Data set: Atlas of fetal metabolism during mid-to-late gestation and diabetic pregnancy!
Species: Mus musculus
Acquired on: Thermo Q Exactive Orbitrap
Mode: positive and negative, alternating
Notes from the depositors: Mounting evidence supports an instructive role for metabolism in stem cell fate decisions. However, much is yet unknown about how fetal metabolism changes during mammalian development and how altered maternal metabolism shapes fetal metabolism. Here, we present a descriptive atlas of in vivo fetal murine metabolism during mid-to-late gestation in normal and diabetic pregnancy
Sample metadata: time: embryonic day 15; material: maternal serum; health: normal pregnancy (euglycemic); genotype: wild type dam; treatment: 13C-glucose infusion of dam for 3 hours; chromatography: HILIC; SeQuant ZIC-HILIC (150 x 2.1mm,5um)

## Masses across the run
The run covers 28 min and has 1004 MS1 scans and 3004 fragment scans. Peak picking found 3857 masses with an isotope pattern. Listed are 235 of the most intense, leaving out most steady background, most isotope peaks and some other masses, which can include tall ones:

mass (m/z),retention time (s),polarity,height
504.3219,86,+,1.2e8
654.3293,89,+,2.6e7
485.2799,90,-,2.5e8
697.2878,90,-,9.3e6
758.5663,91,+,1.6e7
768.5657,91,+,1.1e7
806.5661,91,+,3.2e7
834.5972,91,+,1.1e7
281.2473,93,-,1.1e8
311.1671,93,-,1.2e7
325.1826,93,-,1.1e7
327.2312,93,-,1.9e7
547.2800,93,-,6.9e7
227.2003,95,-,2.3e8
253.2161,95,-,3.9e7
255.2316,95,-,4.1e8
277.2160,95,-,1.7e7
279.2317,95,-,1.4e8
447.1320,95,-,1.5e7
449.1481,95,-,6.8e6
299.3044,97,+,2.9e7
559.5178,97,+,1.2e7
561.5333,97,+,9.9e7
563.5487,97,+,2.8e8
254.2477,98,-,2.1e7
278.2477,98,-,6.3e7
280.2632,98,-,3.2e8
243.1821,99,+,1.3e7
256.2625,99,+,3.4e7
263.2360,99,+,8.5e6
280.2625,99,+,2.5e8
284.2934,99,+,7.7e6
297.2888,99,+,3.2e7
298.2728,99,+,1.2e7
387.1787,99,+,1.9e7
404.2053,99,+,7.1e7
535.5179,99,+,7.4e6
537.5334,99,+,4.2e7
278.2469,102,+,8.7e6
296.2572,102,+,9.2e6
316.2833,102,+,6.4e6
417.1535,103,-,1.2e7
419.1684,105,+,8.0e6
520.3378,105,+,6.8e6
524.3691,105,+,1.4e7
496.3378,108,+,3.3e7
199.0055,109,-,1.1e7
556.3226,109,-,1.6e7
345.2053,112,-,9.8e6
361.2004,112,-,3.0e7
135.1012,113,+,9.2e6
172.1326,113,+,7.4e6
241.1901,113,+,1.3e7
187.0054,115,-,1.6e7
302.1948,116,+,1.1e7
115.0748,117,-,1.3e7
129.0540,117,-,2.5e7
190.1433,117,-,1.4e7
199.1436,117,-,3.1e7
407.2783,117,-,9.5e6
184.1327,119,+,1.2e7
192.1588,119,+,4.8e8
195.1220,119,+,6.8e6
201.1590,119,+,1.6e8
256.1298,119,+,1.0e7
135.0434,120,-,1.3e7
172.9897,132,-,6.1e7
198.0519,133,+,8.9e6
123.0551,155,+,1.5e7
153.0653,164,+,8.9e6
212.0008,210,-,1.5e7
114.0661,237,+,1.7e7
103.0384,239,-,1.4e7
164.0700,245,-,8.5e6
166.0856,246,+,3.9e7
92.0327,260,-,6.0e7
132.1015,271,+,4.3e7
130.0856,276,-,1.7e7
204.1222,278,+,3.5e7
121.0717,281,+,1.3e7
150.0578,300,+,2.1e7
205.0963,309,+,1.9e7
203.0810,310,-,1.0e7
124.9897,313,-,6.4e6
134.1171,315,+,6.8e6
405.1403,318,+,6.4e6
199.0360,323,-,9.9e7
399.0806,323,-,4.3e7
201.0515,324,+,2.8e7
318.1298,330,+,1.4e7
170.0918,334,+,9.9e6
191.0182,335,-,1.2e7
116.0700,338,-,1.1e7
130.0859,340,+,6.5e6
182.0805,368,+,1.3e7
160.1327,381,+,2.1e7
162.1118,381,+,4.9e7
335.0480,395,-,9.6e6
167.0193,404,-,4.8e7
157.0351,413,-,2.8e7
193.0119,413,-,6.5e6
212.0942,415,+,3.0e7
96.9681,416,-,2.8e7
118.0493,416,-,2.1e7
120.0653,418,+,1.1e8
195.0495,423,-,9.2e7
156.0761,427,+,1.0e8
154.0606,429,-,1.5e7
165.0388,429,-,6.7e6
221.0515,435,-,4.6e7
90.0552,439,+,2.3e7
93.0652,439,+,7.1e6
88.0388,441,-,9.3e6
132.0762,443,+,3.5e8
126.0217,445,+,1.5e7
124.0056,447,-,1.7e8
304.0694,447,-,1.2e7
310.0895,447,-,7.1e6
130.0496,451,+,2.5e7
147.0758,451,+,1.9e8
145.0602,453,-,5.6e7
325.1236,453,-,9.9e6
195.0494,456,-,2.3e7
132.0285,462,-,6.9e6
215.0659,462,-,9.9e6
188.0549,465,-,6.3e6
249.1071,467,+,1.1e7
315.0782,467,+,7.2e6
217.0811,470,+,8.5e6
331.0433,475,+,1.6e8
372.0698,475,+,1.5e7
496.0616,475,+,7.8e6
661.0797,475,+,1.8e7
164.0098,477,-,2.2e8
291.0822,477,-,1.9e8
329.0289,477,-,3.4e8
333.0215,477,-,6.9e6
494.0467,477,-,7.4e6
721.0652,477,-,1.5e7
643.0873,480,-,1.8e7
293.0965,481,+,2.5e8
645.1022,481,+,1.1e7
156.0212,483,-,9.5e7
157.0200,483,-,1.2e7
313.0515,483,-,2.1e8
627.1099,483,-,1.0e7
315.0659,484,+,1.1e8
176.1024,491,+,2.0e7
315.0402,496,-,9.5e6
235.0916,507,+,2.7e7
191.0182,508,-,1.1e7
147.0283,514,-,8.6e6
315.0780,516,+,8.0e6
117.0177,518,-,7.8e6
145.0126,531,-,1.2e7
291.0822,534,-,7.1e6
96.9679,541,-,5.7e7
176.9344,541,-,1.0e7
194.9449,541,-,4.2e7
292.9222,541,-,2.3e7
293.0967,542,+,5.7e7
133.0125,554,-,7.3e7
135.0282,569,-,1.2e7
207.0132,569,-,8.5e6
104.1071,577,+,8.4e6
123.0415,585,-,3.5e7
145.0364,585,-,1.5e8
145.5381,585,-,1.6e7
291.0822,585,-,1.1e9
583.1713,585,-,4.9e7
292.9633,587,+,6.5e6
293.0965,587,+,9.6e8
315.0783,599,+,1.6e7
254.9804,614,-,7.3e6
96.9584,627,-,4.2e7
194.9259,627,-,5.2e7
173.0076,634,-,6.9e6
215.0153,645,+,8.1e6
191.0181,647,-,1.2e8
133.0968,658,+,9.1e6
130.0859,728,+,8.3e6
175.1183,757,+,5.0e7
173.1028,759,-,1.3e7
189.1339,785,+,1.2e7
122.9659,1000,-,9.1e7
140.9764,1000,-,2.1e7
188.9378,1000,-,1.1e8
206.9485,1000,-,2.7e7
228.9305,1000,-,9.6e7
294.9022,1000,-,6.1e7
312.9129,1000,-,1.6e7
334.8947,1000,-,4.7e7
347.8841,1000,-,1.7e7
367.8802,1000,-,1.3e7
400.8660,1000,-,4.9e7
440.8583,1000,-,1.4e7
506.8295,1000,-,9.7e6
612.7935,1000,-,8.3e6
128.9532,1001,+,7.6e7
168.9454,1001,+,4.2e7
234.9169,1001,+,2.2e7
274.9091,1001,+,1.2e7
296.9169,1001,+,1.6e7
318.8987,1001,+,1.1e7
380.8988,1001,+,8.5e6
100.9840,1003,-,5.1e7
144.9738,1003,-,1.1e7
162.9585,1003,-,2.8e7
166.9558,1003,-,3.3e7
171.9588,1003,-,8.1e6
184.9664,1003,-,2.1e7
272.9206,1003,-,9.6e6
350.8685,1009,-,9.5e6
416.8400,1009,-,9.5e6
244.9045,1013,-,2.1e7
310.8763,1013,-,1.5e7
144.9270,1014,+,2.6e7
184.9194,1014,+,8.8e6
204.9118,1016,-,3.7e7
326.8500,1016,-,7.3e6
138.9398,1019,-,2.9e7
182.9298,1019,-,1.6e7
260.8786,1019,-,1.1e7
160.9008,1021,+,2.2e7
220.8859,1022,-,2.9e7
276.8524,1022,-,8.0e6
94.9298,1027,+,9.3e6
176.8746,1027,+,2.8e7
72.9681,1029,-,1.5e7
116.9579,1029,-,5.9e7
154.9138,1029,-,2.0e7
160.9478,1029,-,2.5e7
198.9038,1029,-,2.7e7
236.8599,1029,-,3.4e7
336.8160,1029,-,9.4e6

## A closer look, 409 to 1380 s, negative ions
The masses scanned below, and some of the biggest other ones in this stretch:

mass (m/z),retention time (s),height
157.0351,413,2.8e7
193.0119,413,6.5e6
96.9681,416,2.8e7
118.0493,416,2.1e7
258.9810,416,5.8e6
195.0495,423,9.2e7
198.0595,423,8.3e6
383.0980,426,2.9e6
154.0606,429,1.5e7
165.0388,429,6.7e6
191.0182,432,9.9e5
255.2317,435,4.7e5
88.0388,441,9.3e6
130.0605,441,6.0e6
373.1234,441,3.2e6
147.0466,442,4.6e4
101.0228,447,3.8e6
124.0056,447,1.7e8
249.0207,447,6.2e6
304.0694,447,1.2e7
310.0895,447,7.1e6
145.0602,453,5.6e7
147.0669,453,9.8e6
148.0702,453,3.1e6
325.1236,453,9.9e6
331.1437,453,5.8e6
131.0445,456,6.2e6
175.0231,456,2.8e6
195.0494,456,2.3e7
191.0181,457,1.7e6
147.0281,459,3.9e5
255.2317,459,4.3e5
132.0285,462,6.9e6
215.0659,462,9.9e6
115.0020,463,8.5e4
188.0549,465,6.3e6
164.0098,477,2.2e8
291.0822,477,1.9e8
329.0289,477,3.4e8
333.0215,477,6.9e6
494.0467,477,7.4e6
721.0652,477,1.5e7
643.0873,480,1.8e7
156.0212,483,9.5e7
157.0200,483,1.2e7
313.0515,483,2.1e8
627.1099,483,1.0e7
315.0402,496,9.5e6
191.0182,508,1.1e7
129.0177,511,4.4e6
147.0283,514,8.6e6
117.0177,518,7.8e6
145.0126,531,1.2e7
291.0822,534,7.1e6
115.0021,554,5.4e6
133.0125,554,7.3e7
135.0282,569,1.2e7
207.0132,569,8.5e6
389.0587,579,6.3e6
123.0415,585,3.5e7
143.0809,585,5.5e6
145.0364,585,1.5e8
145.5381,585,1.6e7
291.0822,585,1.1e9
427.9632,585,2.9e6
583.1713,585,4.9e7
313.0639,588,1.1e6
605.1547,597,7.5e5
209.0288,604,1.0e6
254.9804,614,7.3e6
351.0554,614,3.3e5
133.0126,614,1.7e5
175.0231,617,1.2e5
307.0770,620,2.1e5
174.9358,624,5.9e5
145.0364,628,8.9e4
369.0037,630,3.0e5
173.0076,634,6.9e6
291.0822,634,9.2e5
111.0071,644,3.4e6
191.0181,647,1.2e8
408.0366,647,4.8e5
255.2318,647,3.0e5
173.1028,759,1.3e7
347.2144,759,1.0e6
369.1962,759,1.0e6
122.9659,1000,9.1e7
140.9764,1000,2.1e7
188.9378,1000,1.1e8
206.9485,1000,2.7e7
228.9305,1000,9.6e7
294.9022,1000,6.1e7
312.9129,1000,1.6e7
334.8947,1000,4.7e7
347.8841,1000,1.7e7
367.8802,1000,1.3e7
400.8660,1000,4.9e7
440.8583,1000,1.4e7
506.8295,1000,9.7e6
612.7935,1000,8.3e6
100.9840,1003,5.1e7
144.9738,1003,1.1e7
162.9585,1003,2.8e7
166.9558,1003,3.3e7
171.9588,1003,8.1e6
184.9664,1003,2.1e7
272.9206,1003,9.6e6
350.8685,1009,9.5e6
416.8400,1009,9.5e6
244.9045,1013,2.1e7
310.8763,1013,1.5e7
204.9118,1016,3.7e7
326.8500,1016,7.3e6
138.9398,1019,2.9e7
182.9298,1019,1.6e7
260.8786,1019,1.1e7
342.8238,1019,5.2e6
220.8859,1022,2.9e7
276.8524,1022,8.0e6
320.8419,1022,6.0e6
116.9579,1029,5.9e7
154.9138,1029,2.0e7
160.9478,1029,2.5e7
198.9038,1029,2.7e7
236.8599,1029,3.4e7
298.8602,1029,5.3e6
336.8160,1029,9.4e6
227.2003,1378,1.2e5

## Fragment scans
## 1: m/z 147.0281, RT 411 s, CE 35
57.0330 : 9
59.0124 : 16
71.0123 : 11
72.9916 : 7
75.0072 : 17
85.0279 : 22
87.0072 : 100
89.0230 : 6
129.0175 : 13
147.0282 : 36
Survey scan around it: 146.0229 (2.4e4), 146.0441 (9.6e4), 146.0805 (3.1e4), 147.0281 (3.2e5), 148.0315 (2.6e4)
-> Composition C5H7O5-; not identified further. Much of the strong signal is not assigned to this ion.

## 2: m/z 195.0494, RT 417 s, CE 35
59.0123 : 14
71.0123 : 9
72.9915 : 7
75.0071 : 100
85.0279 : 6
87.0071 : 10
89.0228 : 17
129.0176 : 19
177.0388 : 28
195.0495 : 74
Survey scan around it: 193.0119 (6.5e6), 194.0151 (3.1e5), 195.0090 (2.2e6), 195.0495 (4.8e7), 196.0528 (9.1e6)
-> Composition C6H11O7-; not identified further. This scan alone may not settle the call. Much of the strong signal is not assigned to this ion.

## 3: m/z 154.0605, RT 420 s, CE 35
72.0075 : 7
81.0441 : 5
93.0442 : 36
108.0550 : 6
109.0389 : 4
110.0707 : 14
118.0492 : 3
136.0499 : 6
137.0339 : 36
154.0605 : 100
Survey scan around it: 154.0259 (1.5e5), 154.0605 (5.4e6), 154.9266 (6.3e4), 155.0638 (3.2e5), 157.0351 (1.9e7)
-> Composition C6H8N3O2-; not identified further. This scan alone may not settle the call.

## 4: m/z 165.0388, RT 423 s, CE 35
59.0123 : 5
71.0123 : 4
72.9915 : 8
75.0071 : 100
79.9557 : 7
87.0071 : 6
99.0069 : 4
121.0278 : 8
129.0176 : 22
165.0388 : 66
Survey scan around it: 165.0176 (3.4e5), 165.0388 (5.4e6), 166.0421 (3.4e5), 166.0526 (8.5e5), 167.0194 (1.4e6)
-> Composition C5H9O6-; not identified further. This scan alone may not settle the call. Much of the strong signal is not assigned to this ion.

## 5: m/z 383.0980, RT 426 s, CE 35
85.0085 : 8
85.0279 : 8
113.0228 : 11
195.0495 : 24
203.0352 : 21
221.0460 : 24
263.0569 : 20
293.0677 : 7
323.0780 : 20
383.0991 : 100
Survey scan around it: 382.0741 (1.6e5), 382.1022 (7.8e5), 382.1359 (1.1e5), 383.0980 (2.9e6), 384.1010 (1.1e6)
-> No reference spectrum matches. Tentative formulas, best first: C18H15N4O6- 0.30. Mass differences fit C2H4O2 to 323.0780, C6H10O5 to 221.0460, C6H12O6 to 203.0352.

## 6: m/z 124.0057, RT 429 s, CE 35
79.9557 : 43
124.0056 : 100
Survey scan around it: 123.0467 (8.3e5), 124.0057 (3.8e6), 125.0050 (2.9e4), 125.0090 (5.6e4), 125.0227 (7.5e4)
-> Likely inorganic or metal-containing ion.

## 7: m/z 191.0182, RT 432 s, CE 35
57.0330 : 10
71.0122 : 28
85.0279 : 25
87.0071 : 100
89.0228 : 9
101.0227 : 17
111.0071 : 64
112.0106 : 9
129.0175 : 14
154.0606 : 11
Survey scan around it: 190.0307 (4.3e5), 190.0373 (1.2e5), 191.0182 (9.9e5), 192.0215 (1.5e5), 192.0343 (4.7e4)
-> Composition C6H7O7-; not identified further. Much of the strong signal is not assigned to this ion.

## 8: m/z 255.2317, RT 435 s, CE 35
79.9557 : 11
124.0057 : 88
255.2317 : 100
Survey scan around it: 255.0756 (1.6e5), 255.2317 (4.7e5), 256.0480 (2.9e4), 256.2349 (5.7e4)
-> C16H31O2-; most likely C16H32O2 as [M-H]-. No structure assigned.

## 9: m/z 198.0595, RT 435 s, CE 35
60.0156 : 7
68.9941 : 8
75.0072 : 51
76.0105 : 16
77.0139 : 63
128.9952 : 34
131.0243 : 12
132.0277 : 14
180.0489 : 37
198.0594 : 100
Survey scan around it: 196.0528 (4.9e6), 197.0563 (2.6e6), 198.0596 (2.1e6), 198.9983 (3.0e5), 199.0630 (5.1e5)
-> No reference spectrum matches. No confident formula. Mass differences fit H2O to 180.0489.

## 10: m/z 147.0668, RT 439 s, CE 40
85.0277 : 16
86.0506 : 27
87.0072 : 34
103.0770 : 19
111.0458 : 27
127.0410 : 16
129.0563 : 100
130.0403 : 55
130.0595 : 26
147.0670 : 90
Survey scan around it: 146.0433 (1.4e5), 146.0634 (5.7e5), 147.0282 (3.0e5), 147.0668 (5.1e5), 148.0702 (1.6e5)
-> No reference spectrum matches. No confident formula. Mass differences fit NH3 to 130.0403, H2O to 129.0563, 2 H2O to 111.0458, CO2 to 103.0770. Small ions: 130.0403 C7H4N3-, 129.0563 C6H9O3-, 103.0770 C5H11O2-.

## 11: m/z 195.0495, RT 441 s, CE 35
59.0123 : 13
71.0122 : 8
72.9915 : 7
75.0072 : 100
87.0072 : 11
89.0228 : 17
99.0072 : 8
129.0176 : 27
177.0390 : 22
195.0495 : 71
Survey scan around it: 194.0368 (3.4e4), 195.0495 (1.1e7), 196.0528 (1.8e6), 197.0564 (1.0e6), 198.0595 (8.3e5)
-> Composition C6H11O7-; not identified further. This scan alone may not settle the call. Much of the strong signal is not assigned to this ion.

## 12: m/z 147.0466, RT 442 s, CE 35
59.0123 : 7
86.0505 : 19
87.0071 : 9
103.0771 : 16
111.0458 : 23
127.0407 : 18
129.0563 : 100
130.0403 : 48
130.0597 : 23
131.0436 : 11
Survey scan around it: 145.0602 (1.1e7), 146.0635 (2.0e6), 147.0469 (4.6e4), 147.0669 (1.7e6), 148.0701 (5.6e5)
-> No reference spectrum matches. No confident formula. Small ions: 127.0407 C6H7O3-. The spectrum may be mixed.

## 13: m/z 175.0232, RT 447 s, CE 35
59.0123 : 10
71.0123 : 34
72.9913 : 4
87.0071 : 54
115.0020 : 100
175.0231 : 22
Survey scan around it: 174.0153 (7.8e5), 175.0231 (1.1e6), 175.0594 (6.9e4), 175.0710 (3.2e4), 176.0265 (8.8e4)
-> Tentative composition C6H7O6-. This spectrum alone may not be enough to confirm it. Much of the strong signal is not assigned to this ion.

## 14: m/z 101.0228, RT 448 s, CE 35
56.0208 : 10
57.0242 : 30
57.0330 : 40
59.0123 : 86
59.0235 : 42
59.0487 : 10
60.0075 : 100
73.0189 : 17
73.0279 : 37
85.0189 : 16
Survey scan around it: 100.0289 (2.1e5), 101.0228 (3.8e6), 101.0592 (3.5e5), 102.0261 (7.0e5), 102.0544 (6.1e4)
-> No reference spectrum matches. No confident formula. Mass differences fit CO to 73.0279, C2H2O to 59.0123, CO2 to 57.0330.

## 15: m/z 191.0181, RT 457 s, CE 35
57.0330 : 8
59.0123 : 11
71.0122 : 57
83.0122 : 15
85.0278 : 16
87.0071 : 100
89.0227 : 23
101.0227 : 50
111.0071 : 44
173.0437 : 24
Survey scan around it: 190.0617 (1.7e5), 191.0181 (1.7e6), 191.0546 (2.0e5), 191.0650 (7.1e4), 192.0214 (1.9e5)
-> Composition C6H7O7-; not identified further. Much of the strong signal is not assigned to this ion.

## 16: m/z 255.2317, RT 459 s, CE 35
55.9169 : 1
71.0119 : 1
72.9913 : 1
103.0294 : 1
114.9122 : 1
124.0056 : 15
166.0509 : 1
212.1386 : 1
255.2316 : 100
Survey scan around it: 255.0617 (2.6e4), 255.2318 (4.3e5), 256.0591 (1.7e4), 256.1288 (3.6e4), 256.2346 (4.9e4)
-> C16H31O2-; most likely C16H32O2 as [M-H]-. No structure assigned.

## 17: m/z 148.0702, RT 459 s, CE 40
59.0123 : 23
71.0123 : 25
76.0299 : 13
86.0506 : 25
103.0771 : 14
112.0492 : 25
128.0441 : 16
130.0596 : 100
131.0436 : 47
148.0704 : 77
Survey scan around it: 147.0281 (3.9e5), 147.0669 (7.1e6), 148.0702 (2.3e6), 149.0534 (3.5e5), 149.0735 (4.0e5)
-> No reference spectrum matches. No confident formula. Mass differences fit NH3 to 131.0436, H2O to 130.0596, 2 H2O to 112.0492.

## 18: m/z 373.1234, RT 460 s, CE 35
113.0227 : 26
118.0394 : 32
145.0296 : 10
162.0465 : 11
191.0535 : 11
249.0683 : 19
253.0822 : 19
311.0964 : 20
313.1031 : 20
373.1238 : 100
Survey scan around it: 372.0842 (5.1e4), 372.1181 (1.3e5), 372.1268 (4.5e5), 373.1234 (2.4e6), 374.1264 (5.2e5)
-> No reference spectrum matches. No confident formula. Mass differences fit C2H4O2 to 313.1031.

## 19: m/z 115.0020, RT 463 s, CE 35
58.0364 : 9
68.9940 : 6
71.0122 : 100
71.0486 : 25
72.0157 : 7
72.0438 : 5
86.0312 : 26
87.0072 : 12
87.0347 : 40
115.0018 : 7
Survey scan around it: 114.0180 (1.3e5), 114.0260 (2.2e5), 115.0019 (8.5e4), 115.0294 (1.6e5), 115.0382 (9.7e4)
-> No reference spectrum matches. No confident formula. Mass differences fit CO2 to 71.0122. The spectrum may be mixed.

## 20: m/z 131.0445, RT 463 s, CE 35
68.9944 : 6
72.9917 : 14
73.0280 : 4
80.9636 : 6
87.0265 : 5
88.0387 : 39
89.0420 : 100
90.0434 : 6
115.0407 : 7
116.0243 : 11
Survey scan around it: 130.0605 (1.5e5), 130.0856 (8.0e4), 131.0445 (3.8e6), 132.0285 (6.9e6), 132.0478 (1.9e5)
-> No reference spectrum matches. No confident formula. Mass differences fit HNCO to 88.0387.

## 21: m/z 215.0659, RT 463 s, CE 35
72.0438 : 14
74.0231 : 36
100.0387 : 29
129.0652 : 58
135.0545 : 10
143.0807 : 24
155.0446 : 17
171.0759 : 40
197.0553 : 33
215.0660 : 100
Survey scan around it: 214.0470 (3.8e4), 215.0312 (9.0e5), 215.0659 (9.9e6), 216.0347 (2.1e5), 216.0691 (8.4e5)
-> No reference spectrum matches. No confident formula. Mass differences fit H2O to 197.0553, CO2 to 171.0759, C2H4O2 to 155.0446, C3H2O3 to 129.0652.

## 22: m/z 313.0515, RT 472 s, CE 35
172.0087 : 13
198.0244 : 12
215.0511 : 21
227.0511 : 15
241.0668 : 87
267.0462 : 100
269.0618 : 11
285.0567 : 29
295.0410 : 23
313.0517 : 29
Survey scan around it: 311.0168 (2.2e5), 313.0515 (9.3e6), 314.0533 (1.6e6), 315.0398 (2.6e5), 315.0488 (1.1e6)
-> Precursor ion composition C8H13N2O11-; no structure assigned.

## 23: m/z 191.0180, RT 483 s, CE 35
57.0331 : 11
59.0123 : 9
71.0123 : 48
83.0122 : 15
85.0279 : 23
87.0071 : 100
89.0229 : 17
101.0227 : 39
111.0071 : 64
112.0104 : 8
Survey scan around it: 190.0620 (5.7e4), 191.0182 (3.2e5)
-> Composition C6H7O7-; not identified further. Much of the strong signal is not assigned to this ion.

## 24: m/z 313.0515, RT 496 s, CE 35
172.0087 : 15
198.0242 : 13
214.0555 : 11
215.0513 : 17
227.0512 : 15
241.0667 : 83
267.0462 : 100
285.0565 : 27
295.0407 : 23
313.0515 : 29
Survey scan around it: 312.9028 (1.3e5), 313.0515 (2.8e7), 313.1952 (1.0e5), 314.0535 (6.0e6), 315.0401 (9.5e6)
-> Formula only (level 4): ion C8H13N2O11-; adduct uncertain.

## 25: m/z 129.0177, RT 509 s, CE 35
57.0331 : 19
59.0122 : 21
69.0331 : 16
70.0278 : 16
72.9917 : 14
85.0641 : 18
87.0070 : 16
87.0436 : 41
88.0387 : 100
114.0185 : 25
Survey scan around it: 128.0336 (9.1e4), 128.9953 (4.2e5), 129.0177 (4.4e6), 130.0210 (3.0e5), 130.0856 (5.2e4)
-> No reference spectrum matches. No confident formula. Mass differences fit C2H2O to 87.0070.

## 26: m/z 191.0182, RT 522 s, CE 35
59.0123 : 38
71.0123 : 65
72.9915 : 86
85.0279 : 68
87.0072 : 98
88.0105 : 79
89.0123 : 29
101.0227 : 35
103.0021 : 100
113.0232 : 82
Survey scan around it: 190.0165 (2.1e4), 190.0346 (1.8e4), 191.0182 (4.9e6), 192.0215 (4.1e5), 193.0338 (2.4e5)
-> Tentative composition C6H7O7-. Much of the strong signal is not assigned to this ion.

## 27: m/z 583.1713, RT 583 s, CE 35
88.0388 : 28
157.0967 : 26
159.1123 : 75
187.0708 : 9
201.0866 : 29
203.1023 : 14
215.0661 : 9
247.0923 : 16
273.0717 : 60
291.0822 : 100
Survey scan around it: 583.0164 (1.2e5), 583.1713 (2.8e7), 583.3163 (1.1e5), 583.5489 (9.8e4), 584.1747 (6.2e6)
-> Composition C20H31N4O16-; not identified further. Likely class: Carboxylic acids and derivatives.

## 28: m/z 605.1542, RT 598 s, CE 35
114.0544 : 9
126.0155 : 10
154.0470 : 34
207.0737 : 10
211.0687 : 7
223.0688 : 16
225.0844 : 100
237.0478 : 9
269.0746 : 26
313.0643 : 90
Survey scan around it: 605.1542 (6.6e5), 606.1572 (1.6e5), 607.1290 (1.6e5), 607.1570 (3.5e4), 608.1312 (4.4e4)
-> Composition C20H30N4NaO16-; not identified further. This ion alone may not settle the call.

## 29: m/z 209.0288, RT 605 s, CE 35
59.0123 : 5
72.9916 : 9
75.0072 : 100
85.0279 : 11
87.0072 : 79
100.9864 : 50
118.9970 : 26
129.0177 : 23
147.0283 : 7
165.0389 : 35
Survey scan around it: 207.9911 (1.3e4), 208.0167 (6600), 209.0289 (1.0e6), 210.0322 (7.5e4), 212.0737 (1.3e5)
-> C6H9O8-; most likely C6H10O8 as [M-H]-. No structure assigned. Much of the strong signal is not assigned to this ion.

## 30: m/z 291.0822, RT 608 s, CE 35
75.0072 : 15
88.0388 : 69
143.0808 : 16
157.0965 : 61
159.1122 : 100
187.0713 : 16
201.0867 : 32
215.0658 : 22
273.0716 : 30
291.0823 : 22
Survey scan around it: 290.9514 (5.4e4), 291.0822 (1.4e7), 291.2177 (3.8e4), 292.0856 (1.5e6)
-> C10H16N2O8, seen as [M-H]-; assigned to EDTA, O=C(O)CN(CCN(CC(=O)O)CC(=O)O)CC(=O)O.

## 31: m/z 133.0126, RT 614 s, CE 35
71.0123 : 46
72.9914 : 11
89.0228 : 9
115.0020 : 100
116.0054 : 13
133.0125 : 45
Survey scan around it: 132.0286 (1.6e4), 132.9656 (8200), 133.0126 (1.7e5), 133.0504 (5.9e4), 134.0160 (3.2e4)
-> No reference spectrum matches. No confident formula. Mass differences fit H2O to 115.0020, C2H4O2 to 72.9914.

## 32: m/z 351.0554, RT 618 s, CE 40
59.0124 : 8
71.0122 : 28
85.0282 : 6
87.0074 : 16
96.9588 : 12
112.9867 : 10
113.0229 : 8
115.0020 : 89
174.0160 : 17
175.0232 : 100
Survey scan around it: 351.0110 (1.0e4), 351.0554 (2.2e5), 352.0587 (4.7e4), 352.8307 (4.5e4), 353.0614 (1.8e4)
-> Composition C12H15O12-; not identified further.

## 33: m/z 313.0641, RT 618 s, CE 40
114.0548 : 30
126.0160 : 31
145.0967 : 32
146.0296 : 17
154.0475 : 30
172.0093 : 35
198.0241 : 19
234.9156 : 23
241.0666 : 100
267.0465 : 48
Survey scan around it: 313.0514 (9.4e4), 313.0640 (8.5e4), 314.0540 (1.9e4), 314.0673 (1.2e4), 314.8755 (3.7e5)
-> Comes out with scan 30, and the two masses fit one molecule, C10H16N2O8, as [M-H]- there and [M+Na-2H]- here. [M+Na-2H]- of C10H16N2O8, probably EDTA, O=C(O)CN(CCN(CC(=O)O)CC(=O)O)CC(=O)O. This ion alone may not settle the call. The spectrum may be mixed.

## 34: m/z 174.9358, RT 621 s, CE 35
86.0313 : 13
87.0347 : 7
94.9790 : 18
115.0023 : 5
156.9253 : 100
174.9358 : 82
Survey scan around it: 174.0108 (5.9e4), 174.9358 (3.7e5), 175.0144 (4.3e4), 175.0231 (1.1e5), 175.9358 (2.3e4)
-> Likely inorganic or metal-containing ion.

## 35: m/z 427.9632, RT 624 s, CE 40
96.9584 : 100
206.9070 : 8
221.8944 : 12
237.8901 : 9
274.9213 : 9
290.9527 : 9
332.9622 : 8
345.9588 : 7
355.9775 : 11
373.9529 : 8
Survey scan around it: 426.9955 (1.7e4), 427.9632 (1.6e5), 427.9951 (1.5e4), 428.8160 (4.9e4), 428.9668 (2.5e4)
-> Likely inorganic or metal-containing ion.

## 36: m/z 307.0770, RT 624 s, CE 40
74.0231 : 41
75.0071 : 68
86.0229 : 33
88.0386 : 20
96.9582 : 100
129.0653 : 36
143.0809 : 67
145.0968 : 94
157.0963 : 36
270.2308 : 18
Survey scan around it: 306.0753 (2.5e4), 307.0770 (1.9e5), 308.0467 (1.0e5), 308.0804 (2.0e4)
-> C10H15N2O9-; most likely C10H16N2O9 as [M-H]-. No structure assigned. Much of the strong signal is not assigned to this ion.

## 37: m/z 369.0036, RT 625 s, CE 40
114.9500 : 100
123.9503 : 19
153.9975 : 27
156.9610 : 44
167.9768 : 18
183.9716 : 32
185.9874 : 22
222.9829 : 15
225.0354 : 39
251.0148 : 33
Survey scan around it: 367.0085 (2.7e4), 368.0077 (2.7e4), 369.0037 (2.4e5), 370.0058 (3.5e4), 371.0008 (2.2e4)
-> Likely inorganic or metal-containing ion.

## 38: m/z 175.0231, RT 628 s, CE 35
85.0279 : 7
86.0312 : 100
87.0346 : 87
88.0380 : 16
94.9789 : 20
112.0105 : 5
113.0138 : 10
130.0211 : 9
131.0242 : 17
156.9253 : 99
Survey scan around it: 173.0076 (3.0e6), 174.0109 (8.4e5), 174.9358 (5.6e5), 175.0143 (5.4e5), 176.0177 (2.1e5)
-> Tentative composition C6H7O6-. This scan alone may not settle the call. Much of the strong signal is not assigned to this ion. The spectrum may be mixed.

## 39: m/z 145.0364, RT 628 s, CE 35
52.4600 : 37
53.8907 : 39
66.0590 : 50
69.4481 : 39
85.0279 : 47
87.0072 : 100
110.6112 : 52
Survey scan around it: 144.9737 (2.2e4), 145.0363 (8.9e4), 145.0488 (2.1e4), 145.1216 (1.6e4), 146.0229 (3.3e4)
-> Tentative composition C3H5N4O3-. Much of the strong signal is not assigned to this ion.

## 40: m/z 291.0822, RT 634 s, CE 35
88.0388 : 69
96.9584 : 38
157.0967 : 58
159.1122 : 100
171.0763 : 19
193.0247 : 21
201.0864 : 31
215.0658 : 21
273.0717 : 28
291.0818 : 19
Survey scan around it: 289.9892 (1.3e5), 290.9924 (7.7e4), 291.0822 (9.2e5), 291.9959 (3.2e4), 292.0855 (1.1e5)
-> [M-H]- of C10H16N2O8, probably EDTA, O=C(O)CN(CCN(CC(=O)O)CC(=O)O)CC(=O)O.

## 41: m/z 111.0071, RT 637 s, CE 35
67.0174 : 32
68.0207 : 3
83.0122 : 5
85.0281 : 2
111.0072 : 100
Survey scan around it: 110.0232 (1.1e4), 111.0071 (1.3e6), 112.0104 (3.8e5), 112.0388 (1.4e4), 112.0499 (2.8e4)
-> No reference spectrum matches. No confident formula. Mass differences fit CO to 83.0122, CO2 to 67.0174.

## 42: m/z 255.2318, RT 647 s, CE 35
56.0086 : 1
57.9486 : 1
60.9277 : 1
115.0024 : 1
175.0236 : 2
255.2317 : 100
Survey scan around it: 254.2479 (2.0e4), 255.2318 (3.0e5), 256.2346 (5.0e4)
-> Composition C16H31O2-; not identified further.

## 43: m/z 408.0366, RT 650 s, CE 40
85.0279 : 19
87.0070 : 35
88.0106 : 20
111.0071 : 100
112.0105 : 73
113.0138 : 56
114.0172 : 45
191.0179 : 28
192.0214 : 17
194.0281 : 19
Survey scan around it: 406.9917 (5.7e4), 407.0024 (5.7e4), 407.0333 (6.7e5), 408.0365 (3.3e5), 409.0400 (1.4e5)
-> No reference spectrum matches. No confident formula.

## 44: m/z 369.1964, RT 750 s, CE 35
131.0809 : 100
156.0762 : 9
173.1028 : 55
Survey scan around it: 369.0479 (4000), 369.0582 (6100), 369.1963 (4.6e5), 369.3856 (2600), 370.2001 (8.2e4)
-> Composition C12H26N8NaO4-; not identified further. This ion alone may not settle the call.

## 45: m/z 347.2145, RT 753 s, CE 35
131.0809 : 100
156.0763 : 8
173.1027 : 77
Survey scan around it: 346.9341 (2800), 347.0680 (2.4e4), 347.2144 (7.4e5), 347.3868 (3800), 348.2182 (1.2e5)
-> Composition C12H27N8O4-; not identified further.

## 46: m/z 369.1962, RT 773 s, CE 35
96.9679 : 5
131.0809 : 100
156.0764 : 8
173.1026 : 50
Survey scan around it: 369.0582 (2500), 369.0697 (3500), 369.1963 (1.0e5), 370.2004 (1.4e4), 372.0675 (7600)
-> Composition C12H26N8NaO4-; not identified further. This ion alone may not settle the call.

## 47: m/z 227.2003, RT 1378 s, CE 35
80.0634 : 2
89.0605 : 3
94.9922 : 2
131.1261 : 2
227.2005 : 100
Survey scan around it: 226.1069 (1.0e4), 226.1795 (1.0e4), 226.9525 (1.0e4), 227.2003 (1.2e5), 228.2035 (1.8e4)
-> Composition C14H27O2-; not identified further.

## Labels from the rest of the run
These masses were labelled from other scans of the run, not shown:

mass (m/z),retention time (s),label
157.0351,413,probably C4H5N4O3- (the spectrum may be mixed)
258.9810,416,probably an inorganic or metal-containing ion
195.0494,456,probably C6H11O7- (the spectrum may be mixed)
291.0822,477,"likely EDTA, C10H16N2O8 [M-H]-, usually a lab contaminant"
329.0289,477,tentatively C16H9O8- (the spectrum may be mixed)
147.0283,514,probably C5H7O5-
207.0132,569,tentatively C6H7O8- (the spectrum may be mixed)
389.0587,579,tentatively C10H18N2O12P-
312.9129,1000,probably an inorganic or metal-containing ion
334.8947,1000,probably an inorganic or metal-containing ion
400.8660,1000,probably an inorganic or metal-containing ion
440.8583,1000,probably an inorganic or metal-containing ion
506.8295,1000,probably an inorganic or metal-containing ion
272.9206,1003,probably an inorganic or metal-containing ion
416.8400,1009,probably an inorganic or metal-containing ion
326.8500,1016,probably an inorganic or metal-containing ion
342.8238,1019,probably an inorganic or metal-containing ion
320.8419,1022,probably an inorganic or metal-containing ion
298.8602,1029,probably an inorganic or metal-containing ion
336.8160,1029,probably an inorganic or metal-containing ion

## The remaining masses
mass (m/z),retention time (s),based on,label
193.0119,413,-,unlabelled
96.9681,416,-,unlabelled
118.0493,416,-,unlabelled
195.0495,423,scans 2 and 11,probably C6H11O7- (the spectrum may be mixed)
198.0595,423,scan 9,unlabelled
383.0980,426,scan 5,unlabelled
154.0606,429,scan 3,probably C6H8N3O2-
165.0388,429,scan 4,probably C5H9O6- (the spectrum may be mixed)
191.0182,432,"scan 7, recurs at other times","probably C6H7O7- (the spectrum may be mixed) (perhaps background, or a peak's tail)"
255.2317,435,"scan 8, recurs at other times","probably C16H32O2 [M-H]- (perhaps background, or a peak's tail)"
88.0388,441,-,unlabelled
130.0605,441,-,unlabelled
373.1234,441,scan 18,unlabelled
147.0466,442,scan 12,unlabelled
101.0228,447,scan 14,unlabelled
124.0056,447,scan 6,probably an inorganic or metal-containing ion
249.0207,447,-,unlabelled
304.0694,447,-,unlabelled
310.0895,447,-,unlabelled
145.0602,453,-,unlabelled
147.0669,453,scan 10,unlabelled
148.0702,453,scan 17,unlabelled
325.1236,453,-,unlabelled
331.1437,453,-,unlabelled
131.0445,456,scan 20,unlabelled
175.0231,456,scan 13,tentatively C6H7O6- (the spectrum may be mixed)
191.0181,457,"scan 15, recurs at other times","probably C6H7O7- (the spectrum may be mixed) (perhaps background, or a peak's tail)"
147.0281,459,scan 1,probably C5H7O5- (the spectrum may be mixed)
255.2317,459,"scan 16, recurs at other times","probably C16H32O2 [M-H]- (perhaps background, or a peak's tail)"
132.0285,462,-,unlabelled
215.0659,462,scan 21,unlabelled
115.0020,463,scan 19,unlabelled
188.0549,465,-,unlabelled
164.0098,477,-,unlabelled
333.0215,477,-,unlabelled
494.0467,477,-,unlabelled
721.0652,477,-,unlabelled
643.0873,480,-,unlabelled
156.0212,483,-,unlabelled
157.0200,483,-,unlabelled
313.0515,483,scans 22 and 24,C8H13N2O11-
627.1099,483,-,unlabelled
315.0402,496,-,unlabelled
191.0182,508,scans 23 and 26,probably C6H7O7- (the spectrum may be mixed)
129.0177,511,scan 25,unlabelled
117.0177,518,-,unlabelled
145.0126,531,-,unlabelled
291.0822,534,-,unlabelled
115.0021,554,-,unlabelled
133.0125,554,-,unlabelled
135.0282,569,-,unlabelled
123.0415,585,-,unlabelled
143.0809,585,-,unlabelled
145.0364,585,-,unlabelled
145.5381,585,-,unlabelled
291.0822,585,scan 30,"likely EDTA, C10H16N2O8 [M-H]-, usually a lab contaminant"
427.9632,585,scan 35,probably an inorganic or metal-containing ion
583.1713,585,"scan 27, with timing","probably [2M-H]- of the molecule that gives 291.0822 (likely EDTA), usually a lab contaminant"
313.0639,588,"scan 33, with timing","probably [M+Na-2H]- of the molecule that gives 291.0822 (likely EDTA), usually a lab contaminant"
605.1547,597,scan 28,probably C20H30N4NaO16-
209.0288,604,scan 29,probably C6H10O8 [M-H]- (the spectrum may be mixed)
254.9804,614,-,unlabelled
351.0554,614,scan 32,probably C12H15O12-
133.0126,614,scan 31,unlabelled
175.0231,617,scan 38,tentatively C6H7O6- (the spectrum may be mixed)
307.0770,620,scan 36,probably C10H16N2O9 [M-H]- (the spectrum may be mixed)
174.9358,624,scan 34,probably an inorganic or metal-containing ion
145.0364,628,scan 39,tentatively C3H5N4O3- (the spectrum may be mixed)
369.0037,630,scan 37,probably an inorganic or metal-containing ion
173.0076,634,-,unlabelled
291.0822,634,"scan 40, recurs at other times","likely EDTA, C10H16N2O8 [M-H]-, usually a lab contaminant (perhaps background, or a peak's tail)"
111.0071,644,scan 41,unlabelled
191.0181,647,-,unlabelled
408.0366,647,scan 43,unlabelled
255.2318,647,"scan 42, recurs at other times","probably C16H31O2- (perhaps background, or a peak's tail)"
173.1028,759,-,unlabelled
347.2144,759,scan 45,C12H27N8O4-
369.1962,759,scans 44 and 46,probably C12H26N8NaO4-
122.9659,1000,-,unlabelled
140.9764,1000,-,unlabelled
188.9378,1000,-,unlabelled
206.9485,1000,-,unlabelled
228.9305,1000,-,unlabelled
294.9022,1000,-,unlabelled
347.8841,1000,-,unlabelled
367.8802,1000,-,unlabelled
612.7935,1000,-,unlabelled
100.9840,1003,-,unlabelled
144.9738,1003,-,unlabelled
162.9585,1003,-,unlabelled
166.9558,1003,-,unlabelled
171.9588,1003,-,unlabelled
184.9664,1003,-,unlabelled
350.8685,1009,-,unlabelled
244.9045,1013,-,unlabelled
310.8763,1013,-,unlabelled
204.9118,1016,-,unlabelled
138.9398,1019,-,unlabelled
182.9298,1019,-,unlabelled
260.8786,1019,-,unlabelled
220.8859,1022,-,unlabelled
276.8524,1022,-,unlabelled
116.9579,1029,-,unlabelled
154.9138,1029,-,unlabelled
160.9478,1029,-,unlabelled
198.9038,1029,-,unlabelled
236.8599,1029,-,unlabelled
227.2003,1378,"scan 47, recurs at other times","C14H27O2- (perhaps background, or a peak's tail)"

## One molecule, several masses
- At 585 s, 3 masses probably come from one molecule, likely EDTA (C10H16N2O8), usually a lab contaminant: 291.0822 [M-H]-, 313.0639 [M+Na-2H]- and 583.1713 [2M-H]-.